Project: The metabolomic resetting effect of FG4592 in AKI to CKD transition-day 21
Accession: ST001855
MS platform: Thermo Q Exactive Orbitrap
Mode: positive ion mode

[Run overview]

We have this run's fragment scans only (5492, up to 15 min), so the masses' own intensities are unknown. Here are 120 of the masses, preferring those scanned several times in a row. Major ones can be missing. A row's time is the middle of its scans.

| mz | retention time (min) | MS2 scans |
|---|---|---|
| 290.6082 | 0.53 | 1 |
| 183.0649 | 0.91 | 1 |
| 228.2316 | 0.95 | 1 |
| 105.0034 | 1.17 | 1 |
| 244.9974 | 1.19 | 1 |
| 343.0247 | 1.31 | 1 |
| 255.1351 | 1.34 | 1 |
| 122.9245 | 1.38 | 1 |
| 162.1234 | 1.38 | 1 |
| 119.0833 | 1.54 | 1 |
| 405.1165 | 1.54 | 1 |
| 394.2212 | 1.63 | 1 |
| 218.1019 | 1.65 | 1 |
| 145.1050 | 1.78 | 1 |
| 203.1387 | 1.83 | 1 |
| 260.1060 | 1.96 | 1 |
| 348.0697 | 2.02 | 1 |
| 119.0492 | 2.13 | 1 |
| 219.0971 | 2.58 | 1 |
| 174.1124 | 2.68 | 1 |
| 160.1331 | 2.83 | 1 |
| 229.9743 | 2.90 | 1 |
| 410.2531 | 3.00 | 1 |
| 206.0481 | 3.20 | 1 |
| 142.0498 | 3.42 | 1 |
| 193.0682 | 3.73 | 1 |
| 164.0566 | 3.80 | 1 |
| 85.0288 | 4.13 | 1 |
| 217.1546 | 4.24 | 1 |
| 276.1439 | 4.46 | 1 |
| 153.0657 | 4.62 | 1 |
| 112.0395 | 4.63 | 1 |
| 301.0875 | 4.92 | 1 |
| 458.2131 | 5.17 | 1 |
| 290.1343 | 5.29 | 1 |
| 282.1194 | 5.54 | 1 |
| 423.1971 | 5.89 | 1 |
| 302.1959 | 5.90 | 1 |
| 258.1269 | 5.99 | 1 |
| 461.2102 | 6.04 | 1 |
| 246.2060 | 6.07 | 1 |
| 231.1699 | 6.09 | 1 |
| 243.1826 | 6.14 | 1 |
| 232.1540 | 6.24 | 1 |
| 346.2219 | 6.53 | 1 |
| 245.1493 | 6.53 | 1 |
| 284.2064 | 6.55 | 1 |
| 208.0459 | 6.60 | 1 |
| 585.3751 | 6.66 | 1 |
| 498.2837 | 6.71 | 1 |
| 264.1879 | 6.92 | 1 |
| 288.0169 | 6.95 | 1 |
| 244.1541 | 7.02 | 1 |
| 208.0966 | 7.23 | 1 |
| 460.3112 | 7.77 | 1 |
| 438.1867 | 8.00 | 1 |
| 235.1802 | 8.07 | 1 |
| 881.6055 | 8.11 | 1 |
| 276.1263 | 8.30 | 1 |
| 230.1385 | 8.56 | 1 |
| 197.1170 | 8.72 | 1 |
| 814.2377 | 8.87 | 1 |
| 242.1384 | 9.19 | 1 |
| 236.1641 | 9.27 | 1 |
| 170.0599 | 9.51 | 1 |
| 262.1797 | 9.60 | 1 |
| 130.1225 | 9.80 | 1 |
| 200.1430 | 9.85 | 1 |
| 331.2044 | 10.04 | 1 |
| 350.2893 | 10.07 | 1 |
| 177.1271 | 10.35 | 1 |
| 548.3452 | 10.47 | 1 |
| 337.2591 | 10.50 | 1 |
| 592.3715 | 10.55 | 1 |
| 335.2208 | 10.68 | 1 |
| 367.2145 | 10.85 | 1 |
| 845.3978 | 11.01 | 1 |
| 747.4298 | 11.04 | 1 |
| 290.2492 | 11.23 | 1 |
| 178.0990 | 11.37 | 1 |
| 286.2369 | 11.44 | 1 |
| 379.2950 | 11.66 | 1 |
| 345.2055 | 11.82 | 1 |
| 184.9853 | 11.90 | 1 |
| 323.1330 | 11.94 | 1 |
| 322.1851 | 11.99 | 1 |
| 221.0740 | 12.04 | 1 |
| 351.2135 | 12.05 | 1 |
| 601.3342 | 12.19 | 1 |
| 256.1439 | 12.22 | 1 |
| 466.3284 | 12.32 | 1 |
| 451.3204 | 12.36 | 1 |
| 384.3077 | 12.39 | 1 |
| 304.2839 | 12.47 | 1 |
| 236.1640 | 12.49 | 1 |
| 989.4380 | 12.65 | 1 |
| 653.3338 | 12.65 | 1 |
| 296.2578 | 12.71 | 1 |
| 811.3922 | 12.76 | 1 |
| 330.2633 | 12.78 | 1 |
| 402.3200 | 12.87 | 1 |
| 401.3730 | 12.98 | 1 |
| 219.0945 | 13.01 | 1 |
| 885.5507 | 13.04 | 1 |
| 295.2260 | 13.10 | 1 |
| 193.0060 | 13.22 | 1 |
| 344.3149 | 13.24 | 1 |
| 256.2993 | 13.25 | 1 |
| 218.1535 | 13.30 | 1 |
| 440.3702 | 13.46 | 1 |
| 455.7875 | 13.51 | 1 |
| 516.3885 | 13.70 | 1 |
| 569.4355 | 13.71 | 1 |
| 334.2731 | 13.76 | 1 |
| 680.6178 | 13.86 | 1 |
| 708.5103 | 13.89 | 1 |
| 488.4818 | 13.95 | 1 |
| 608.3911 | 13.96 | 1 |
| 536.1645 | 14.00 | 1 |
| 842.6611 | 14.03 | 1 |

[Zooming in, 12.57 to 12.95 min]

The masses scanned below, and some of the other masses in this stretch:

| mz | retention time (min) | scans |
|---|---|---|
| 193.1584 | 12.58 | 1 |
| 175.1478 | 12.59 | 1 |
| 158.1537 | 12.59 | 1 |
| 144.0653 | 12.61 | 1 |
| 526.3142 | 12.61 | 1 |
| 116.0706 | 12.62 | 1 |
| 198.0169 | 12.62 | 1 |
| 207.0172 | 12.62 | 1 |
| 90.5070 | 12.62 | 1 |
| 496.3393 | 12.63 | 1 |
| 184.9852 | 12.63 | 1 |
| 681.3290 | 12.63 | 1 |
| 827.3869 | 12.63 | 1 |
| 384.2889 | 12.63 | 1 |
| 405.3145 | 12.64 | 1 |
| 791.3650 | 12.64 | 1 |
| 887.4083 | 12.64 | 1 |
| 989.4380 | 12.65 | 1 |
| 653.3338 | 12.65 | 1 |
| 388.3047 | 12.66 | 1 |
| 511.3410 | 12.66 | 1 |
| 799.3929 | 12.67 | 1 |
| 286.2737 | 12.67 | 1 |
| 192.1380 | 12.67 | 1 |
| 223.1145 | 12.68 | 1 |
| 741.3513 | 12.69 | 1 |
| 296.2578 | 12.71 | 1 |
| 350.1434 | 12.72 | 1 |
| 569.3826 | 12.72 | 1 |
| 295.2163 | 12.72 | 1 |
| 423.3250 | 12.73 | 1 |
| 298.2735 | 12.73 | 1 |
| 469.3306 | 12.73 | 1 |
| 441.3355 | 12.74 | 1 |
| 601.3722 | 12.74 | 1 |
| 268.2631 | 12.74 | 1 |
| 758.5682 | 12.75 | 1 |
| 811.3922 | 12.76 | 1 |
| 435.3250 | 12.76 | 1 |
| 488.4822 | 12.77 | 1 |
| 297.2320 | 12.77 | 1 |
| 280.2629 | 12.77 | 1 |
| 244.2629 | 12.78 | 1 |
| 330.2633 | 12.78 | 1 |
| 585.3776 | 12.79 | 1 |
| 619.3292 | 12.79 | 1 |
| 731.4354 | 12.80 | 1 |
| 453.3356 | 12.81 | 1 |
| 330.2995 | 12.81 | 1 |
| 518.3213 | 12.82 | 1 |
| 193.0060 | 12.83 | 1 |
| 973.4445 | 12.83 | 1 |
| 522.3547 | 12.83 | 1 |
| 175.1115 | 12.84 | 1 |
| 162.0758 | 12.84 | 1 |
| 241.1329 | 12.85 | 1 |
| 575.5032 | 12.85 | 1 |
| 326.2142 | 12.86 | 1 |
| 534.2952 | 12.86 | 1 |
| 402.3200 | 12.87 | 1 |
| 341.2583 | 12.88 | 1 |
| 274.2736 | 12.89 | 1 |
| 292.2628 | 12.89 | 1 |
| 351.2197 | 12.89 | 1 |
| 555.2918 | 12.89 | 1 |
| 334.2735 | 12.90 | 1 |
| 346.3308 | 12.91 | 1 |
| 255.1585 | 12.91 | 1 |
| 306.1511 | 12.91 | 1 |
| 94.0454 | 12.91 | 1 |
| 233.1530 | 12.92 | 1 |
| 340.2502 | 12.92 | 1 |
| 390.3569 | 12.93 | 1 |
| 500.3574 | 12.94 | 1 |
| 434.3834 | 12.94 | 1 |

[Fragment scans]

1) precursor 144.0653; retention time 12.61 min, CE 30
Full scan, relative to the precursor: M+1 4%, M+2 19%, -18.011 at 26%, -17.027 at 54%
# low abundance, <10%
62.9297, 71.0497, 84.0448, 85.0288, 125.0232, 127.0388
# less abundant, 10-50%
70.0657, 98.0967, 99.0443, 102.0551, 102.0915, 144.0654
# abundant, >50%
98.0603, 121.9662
The ion is C6H10NO3+. Estimated probability 1.00.
Annotated peaks: 70.0657 = C4H8N+ (loss of C2H2O3); 71.0497 = C4H7O+ (loss of C2H3NO2); 84.0448 = C4H6NO+ (loss of C2H4O2); 85.0288 = C4H5O2+ (loss of C2H5NO); 98.0603 = C5H8NO+ (loss of CH2O2); 99.0443 = C5H7O2+ (loss of CH3NO); 102.0551 = C4H8NO2+ (loss of C2H2O); 127.0388 = C6H7O3+ (loss of NH3); 144.0654 = precursor

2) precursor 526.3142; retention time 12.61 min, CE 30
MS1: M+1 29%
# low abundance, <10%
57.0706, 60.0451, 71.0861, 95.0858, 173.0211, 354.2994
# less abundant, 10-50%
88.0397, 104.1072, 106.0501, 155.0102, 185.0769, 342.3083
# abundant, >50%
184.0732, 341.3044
The ion is C24H49NO9P+. Estimated probability 1.00.
Annotated peaks: 57.0706 = C4H9+; 60.0451 = C2H6NO+; 71.0861 = C5H11+; 88.0397 = C3H6NO2+; 95.0858 = C7H11+; 104.1072 = C5H14NO+; 106.0501 = C3H8NO3+; 155.0102 = C3H8O5P+; 173.0211 = C3H10O6P+; 184.0732 = C5H15NO4P+

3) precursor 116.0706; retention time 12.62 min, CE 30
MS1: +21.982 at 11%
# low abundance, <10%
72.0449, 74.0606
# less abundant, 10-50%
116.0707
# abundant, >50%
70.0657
The ion is C5H10NO2+. Estimated probability 1.00.
Annotated peaks: 70.0657 = C4H8N+ (loss of CH2O2); 72.0449 = C3H6NO+ (loss of C2H4O); 116.0707 = precursor

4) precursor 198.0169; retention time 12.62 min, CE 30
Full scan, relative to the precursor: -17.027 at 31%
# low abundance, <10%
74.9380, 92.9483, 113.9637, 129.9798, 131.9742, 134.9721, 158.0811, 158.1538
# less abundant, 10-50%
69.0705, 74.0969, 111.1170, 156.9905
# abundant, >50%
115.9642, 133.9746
No confident formula. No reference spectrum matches.

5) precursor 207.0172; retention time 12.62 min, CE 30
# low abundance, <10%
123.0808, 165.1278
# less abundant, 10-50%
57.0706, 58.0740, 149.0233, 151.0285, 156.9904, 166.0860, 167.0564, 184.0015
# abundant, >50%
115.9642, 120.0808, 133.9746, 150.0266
No confident formula. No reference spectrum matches.

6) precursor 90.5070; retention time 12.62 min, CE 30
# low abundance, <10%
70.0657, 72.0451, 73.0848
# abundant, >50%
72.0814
No confident formula. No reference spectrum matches. The spectrum may be mixed.

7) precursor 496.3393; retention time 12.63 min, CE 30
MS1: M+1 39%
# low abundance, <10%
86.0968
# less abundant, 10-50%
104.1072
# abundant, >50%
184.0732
Fragments are those of a lysophosphatidylcholine. Mass fits LPC 16:0, C24H50NO7P, as [M+H]+.
Annotated peaks: 86.0968 = C5H12N+; 104.1072 = C5H14NO+; 184.0732 = C5H15NO4P+

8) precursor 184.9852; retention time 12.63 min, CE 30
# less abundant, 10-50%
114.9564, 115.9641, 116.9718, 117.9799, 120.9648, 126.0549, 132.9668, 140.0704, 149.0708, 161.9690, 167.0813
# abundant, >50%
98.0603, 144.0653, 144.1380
Reads as inorganic or metal-containing ion. Estimated probability 0.80.

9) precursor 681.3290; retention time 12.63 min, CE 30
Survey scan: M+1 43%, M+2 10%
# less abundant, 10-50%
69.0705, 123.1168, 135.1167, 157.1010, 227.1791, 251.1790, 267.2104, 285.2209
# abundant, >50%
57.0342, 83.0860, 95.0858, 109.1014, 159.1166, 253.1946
By mass alone: 159.1166 C12H15+, 157.1010 C12H13+, 135.1167 C10H15+, 123.1168 C9H15+, 109.1014 C8H13+, 95.0858 C7H11+, 83.0860 C6H11+, 69.0705 C5H9+. No confident formula. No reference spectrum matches.

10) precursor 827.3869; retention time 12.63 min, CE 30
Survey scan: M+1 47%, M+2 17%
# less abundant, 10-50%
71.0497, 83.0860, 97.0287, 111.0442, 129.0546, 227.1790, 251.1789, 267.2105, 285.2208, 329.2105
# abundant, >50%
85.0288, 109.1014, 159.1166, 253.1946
By mass alone: 159.1166 C12H15+, 129.0546 C6H9O3+, 111.0442 C6H7O2+, 109.1014 C8H13+, 97.0287 C5H5O2+, 85.0288 C4H5O2+, 83.0860 C6H11+, 71.0497 C4H7O+. No confident formula. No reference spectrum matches.

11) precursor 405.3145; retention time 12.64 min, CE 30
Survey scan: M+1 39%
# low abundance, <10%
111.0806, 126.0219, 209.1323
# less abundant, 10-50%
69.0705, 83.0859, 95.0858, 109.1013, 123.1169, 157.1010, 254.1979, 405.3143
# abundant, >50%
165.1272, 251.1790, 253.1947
Tentative composition C29H41O+. Estimated probability 0.59.
Annotated peaks: 69.0705 = C5H9+; 83.0859 = C6H11+; 95.0858 = C7H11+; 109.1013 = C8H13+; 111.0806 = C7H11O+; 123.1169 = C9H15+; 157.1010 = C12H13+; 165.1272 = C11H17O+; 209.1323 = C16H17+; 251.1790 = C19H23+; 253.1947 = C19H25+; 405.3143 = precursor

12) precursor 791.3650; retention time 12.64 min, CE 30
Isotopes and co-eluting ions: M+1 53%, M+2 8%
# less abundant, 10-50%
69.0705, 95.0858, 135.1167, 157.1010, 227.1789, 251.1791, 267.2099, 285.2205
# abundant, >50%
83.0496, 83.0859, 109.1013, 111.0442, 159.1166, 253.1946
By mass alone: 159.1166 C12H15+, 157.1010 C12H13+, 135.1167 C10H15+, 111.0442 C6H7O2+, 109.1013 C8H13+, 95.0858 C7H11+, 83.0859 C6H11+, 83.0496 C5H7O+, 69.0705 C5H9+. No confident formula. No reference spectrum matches.

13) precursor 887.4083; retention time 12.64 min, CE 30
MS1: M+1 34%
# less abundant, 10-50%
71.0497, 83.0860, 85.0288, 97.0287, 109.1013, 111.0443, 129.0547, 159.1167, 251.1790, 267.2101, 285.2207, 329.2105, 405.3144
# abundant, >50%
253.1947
By mass alone: 159.1167 C12H15+, 129.0547 C6H9O3+, 111.0443 C6H7O2+, 109.1013 C8H13+, 97.0287 C5H5O2+, 85.0288 C4H5O2+, 83.0860 C6H11+, 71.0497 C4H7O+. No confident formula. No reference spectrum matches.

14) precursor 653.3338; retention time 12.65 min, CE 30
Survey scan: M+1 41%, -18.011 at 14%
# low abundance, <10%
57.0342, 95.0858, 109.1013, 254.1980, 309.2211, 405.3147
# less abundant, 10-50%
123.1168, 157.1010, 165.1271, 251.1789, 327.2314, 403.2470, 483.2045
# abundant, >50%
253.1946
By mass alone: 157.1010 C12H13+, 123.1168 C9H15+, 109.1013 C8H13+, 95.0858 C7H11+. No confident formula. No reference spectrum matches.

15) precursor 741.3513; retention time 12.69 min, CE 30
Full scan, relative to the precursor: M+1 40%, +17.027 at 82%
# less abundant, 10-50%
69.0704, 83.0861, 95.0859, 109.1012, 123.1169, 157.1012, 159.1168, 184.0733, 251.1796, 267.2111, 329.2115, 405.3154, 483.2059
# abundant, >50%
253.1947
By mass alone: 159.1168 C12H15+, 157.1012 C12H13+, 123.1169 C9H15+, 109.1012 C8H13+, 95.0859 C7H11+, 83.0861 C6H11+, 69.0704 C5H9+. No confident formula. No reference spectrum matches.

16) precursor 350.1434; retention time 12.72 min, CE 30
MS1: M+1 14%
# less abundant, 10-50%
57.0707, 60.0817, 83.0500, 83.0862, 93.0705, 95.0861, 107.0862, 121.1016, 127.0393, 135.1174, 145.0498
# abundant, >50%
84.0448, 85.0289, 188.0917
Mass differences fit C6H10O5 to 188.0917. Formula candidates: C14H24NO9+, score 0.70. If C14H24NO9+: peaks explained: 188.0917 C8H14NO4+, 145.0498 C6H9O4+, 135.1174 C10H15+, 127.0393 C6H7O3+, 121.1016 C9H13+, 107.0862 C8H11+, 95.0861 C7H11+, 93.0705 C7H9+, 85.0289 C4H5O2+, 83.0862 C6H11+, 83.0500 C5H7O+, 57.0707 C4H9+. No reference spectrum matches.

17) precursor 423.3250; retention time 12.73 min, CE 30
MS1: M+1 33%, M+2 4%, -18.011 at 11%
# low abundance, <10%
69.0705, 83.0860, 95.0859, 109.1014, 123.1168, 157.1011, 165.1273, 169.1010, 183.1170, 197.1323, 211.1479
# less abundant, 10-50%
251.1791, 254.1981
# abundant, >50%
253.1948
The ion is C29H43O2+. Estimated probability 0.95.
Annotated peaks: 69.0705 = C5H9+; 83.0860 = C6H11+; 95.0859 = C7H11+; 109.1014 = C8H13+; 123.1168 = C9H15+; 157.1011 = C12H13+; 165.1273 = C11H17O+; 183.1170 = C14H15+; 251.1791 = C19H23+; 253.1948 = C19H25+

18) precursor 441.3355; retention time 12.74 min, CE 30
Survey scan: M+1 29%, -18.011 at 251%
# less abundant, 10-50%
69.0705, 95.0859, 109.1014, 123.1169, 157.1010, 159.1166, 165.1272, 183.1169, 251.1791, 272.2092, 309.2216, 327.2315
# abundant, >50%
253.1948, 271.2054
The ion is C29H45O3+. Estimated probability 0.96. Likely class: Steroids and steroid derivatives.
Annotated peaks: 69.0705 = C5H9+; 95.0859 = C7H11+; 109.1014 = C8H13+; 123.1169 = C9H15+; 157.1010 = C12H13+; 159.1166 = C12H15+; 165.1272 = C11H17O+; 183.1169 = C14H15+; 251.1791 = C19H23+; 253.1948 = C19H25+; 271.2054 = C19H27O+; 309.2216 = C22H29O+; 327.2315 = C22H31O2+

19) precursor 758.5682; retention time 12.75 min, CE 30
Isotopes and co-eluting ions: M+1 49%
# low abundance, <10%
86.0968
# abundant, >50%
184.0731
Level 3: PC 34:2 | C42H80NO8P | [M+H]+.
Annotated peaks: 86.0968 = C5H12N+; 184.0731 = C5H15NO4P+

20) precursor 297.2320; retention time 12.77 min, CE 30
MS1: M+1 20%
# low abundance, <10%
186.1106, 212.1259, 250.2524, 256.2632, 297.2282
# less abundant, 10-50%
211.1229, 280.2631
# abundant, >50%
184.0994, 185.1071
[M+H]+ of C20H28N2; a weak lead is N-(1-Methylheptyl)-N'-phenyl-1,4-benzenediamine, CCCCCCC(C)Nc1ccc(Nc2ccccc2)cc1 or something close to it. Estimated probability 0.66.
Possible structures for C20H28N2 [M+H]+ (probability): 36% N-(1-Methylheptyl)-N'-phenyl-1,4-benzenediamine, CCCCCCC(C)Nc1ccc(Nc2ccccc2)cc1; 9% 1-N-(2-ethylhexyl)-4-N-phenylbenzene-1,4-diamine, CCCCC(CC)CNc1ccc(Nc2ccccc2)cc1; 4% 1-N-octyl-4-N-phenylbenzene-1,4-diamine, CCCCCCCCNc1ccc(Nc2ccccc2)cc1; 51% something else
Annotated peaks: 184.0994 = C12H12N2+•; 185.1071 = C12H13N2+; 211.1229 = C14H15N2+ (loss of C6H14)

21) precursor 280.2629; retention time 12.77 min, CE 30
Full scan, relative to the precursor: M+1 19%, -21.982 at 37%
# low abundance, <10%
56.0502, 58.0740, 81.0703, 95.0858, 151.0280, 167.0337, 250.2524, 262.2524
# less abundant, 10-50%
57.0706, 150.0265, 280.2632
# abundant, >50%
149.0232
Tentative composition C18H34NO+. Much of the strong signal is not assigned to this ion.

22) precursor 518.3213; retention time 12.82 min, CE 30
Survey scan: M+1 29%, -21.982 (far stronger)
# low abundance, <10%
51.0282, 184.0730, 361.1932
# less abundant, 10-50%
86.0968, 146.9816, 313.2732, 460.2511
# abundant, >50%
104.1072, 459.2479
Lipid LPC 16:0 (C24H50NO7P, [M+Na]+), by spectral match.
Annotated peaks: 86.0968 = C5H12N+; 104.1072 = C5H14NO+; 146.9816 = C2H5NaO4P+; 459.2479 = C21H41NaO7P+ (loss of C3H9N)

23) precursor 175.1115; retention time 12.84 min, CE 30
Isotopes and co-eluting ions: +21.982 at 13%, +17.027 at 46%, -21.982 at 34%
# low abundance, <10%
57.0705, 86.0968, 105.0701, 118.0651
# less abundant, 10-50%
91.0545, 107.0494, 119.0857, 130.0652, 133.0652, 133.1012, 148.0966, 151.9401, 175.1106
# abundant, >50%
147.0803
Tentative composition C12H15O+. Estimated probability 0.63.
Annotated peaks: 57.0705 = C4H9+; 91.0545 = C7H7+ (loss of C5H8O); 105.0701 = C8H9+ (loss of C4H6O); 107.0494 = C7H7O+ (loss of C5H8); 119.0857 = C9H11+ (loss of C3H4O); 133.0652 = C9H9O+ (loss of C3H6); 133.1012 = C10H13+ (loss of C2H2O); 147.0803 = C10H11O+ (loss of C2H4); 175.1106 = precursor

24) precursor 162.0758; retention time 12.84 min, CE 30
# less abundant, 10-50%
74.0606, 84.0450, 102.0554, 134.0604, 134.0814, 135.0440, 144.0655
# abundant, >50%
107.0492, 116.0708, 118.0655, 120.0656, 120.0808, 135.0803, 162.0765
Likely formula C6H11NO4 ([M+H]+, ion C6H12NO4+). The spectrum may be mixed.

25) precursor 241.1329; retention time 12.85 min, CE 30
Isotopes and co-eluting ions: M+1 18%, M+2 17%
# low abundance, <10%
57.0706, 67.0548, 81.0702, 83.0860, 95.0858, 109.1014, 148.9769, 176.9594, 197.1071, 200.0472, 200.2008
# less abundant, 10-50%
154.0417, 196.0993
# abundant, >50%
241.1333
Formula candidates: C15H17N2O+, score 0.86. The first would be C15H16N2O as [M+H]+. If C15H17N2O+: fragment formulas: 197.1071 C13H13N2+, 109.1014 C8H13+, 95.0858 C7H11+, 83.0860 C6H11+, 81.0702 C6H9+, 67.0548 C5H7+, 57.0706 C4H9+. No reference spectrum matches.

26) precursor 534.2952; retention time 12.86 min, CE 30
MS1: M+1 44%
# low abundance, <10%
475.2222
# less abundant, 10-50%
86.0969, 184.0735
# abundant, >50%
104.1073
Appears at about the same time as scan 22, and together they fit one molecule, C24H50NO7P, as [M+Na]+ there and [M+K]+ here. Likely the lipid LPC 16:0 (C24H50NO7P, [M+K]+). Estimated probability 0.81.
Annotated peaks: 86.0969 = C5H12N+; 104.1073 = C5H14NO+; 475.2222 = C21H41KO7P+ (loss of C3H9N)

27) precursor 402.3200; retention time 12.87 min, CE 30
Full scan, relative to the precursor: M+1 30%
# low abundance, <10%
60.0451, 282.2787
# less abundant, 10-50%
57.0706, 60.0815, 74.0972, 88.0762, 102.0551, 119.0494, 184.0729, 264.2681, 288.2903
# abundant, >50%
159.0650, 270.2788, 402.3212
Tentative composition C22H44NO5+. Estimated probability 0.63.
Annotated peaks: 57.0706 = C4H9+; 60.0451 = C2H6NO+; 60.0815 = C3H10N+; 74.0972 = C4H12N+; 88.0762 = C4H10NO+; 102.0551 = C4H8NO2+; 119.0494 = C8H7O+; 159.0650 = C7H11O4+; 270.2788 = C17H36NO+; 282.2787 = C18H36NO+; 288.2903 = C17H38NO2+; 402.3212 = precursor

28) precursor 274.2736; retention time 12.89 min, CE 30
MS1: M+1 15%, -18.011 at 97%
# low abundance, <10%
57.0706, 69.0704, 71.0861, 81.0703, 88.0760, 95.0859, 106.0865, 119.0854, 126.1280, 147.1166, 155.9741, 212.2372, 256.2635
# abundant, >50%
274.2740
The ion is C16H36NO2+. Estimated probability 1.00.
Annotated peaks: 57.0706 = C4H9+; 69.0704 = C5H9+; 71.0861 = C5H11+; 81.0703 = C6H9+; 95.0859 = C7H11+; 212.2372 = C14H30N+ (loss of C2H6O2); 256.2635 = C16H34NO+ (loss of H2O); 274.2740 = precursor

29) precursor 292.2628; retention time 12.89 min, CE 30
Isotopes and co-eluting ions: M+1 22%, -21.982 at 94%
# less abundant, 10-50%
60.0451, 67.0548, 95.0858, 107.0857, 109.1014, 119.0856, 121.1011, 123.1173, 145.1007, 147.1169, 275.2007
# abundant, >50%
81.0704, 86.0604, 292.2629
The ion is C19H34NO+. Estimated probability 0.92.
Annotated peaks: 60.0451 = C2H6NO+; 67.0548 = C5H7+; 81.0704 = C6H9+; 86.0604 = C4H8NO+; 95.0858 = C7H11+; 107.0857 = C8H11+; 109.1014 = C8H13+; 119.0856 = C9H11+; 121.1011 = C9H13+; 123.1173 = C9H15+; 145.1007 = C11H13+; 147.1169 = C11H15+; 292.2629 = precursor

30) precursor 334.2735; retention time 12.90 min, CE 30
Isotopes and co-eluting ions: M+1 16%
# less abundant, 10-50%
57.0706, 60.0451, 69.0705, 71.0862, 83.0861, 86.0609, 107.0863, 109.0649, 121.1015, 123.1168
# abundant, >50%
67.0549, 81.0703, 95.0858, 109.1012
The ion is C21H36NO2+. Estimated probability 1.00.
Annotated peaks: 57.0706 = C4H9+; 67.0549 = C5H7+; 69.0705 = C5H9+; 71.0862 = C5H11+; 81.0703 = C6H9+; 83.0861 = C6H11+; 95.0858 = C7H11+; 107.0863 = C8H11+; 109.0649 = C7H9O+; 109.1012 = C8H13+; 121.1015 = C9H13+; 123.1168 = C9H15+

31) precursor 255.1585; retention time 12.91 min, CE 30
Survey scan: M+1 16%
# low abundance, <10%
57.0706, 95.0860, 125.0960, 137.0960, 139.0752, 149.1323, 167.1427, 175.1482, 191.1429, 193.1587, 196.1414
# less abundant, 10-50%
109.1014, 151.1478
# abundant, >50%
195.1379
Likely formula C14H22O4 ([M+H]+, ion C14H23O4+). Estimated probability 0.90.
Annotated peaks: 57.0706 = C4H9+; 95.0860 = C7H11+; 109.1014 = C8H13+; 125.0960 = C8H13O+; 137.0960 = C9H13O+; 139.0752 = C8H11O2+; 149.1323 = C11H17+; 151.1478 = C11H19+; 167.1427 = C11H19O+ (loss of C3H4O3); 191.1429 = C13H19O+ (loss of CH2O2 + H2O); 193.1587 = C13H21O+ (loss of CH2O3); 195.1379 = C12H19O2+ (loss of C2H4O2)

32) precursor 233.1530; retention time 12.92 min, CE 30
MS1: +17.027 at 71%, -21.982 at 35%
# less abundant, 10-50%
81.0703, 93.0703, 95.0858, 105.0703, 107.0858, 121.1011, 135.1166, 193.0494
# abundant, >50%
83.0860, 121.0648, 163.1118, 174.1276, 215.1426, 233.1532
The ion is C15H21O2+. Estimated probability 0.99.
Annotated peaks: 81.0703 = C6H9+; 83.0860 = C6H11+; 93.0703 = C7H9+; 95.0858 = C7H11+; 105.0703 = C8H9+; 107.0858 = C8H11+; 121.0648 = C8H9O+; 121.1011 = C9H13+; 135.1166 = C10H15+ (loss of C5H6O2); 163.1118 = C11H15O+ (loss of C4H6O); 215.1426 = C15H19O+ (loss of H2O); 233.1532 = precursor

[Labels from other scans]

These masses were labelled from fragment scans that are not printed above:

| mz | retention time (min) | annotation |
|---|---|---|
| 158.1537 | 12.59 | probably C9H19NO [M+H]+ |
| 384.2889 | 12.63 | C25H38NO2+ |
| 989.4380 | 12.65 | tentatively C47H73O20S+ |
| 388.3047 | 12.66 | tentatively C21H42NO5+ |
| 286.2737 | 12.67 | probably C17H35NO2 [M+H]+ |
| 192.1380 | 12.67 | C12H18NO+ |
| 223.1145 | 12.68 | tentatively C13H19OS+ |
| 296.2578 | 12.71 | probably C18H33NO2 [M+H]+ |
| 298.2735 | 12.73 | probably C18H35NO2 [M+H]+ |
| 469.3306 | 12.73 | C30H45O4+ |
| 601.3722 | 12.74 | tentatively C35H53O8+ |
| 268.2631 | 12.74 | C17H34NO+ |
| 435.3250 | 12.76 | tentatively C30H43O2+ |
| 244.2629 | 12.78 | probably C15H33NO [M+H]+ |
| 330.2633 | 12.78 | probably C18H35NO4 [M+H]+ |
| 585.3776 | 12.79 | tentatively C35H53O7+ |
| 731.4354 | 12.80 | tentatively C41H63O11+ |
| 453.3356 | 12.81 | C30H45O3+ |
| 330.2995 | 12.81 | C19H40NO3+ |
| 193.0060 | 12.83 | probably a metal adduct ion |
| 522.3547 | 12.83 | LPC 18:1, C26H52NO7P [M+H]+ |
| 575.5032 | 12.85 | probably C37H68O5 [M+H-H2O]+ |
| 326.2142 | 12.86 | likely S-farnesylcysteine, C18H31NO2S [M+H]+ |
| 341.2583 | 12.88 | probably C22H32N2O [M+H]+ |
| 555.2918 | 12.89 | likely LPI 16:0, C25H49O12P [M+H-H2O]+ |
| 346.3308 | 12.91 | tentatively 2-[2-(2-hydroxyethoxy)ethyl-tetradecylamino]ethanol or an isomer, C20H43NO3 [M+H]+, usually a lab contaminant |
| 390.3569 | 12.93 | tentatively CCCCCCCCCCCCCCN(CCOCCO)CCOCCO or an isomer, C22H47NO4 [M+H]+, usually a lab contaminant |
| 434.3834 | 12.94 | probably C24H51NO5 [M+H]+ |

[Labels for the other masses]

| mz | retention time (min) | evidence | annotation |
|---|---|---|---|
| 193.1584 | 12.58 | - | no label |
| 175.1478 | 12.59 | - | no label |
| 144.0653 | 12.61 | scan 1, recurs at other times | C6H10NO3+ (perhaps background, or a peak's tail) |
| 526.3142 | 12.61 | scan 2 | C24H49NO9P+ |
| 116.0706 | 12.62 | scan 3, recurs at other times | C5H10NO2+ (perhaps background, or a peak's tail) |
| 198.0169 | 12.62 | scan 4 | no label |
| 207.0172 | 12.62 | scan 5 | no label |
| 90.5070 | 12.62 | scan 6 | no label |
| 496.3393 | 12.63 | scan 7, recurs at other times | LPC 16:0, C24H50NO7P [M+H]+ (perhaps background, or a peak's tail) |
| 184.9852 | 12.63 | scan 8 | probably an inorganic or metal-containing ion |
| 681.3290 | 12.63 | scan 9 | no label |
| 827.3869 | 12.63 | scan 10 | no label |
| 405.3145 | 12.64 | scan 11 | tentatively C29H41O+ |
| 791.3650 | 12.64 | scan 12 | no label |
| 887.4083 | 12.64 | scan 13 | no label |
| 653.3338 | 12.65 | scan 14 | no label |
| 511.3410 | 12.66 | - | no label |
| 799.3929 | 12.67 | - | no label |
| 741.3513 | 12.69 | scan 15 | no label |
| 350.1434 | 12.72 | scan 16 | no label |
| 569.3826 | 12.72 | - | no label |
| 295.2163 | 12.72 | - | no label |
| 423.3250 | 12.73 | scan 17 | C29H43O2+ |
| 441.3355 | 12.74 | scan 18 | C29H45O3+ |
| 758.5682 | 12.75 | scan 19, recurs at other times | PC 34:2, C42H80NO8P [M+H]+ (perhaps background, or a peak's tail) |
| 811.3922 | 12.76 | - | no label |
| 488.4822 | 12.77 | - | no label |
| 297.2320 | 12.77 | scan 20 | tentatively N-(1-Methylheptyl)-N'-phenyl-1,4-benzenediamine or an isomer, C20H28N2 [M+H]+ |
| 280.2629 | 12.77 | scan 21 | tentatively C18H34NO+ (the spectrum may be mixed) |
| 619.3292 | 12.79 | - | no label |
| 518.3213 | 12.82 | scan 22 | putatively LPC 16:0, C24H50NO7P [M+Na]+ |
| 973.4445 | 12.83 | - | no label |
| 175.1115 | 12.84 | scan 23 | tentatively C12H15O+ |
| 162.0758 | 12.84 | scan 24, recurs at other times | probably C6H11NO4 [M+H]+ (the spectrum may be mixed) (perhaps background, or a peak's tail) |
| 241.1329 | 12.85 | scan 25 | no label |
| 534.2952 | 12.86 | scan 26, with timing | probably [M+K]+ of the molecule that gives 518.3213 (putatively LPC 16:0) |
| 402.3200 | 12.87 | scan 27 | tentatively C22H44NO5+ |
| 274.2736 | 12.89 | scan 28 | C16H36NO2+ |
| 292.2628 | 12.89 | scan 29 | C19H34NO+ |
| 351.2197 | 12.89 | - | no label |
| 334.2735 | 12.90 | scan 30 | C21H36NO2+ |
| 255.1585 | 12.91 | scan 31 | probably C14H22O4 [M+H]+ |
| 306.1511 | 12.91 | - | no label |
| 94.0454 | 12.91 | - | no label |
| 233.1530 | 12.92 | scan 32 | C15H21O2+ |
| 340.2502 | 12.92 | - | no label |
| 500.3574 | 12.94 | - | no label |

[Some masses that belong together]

- At 12.82 min, 2 masses probably come from one molecule, putatively LPC 16:0 (C24H50NO7P): 518.3213 [M+Na]+ and 534.2952 [M+K]+.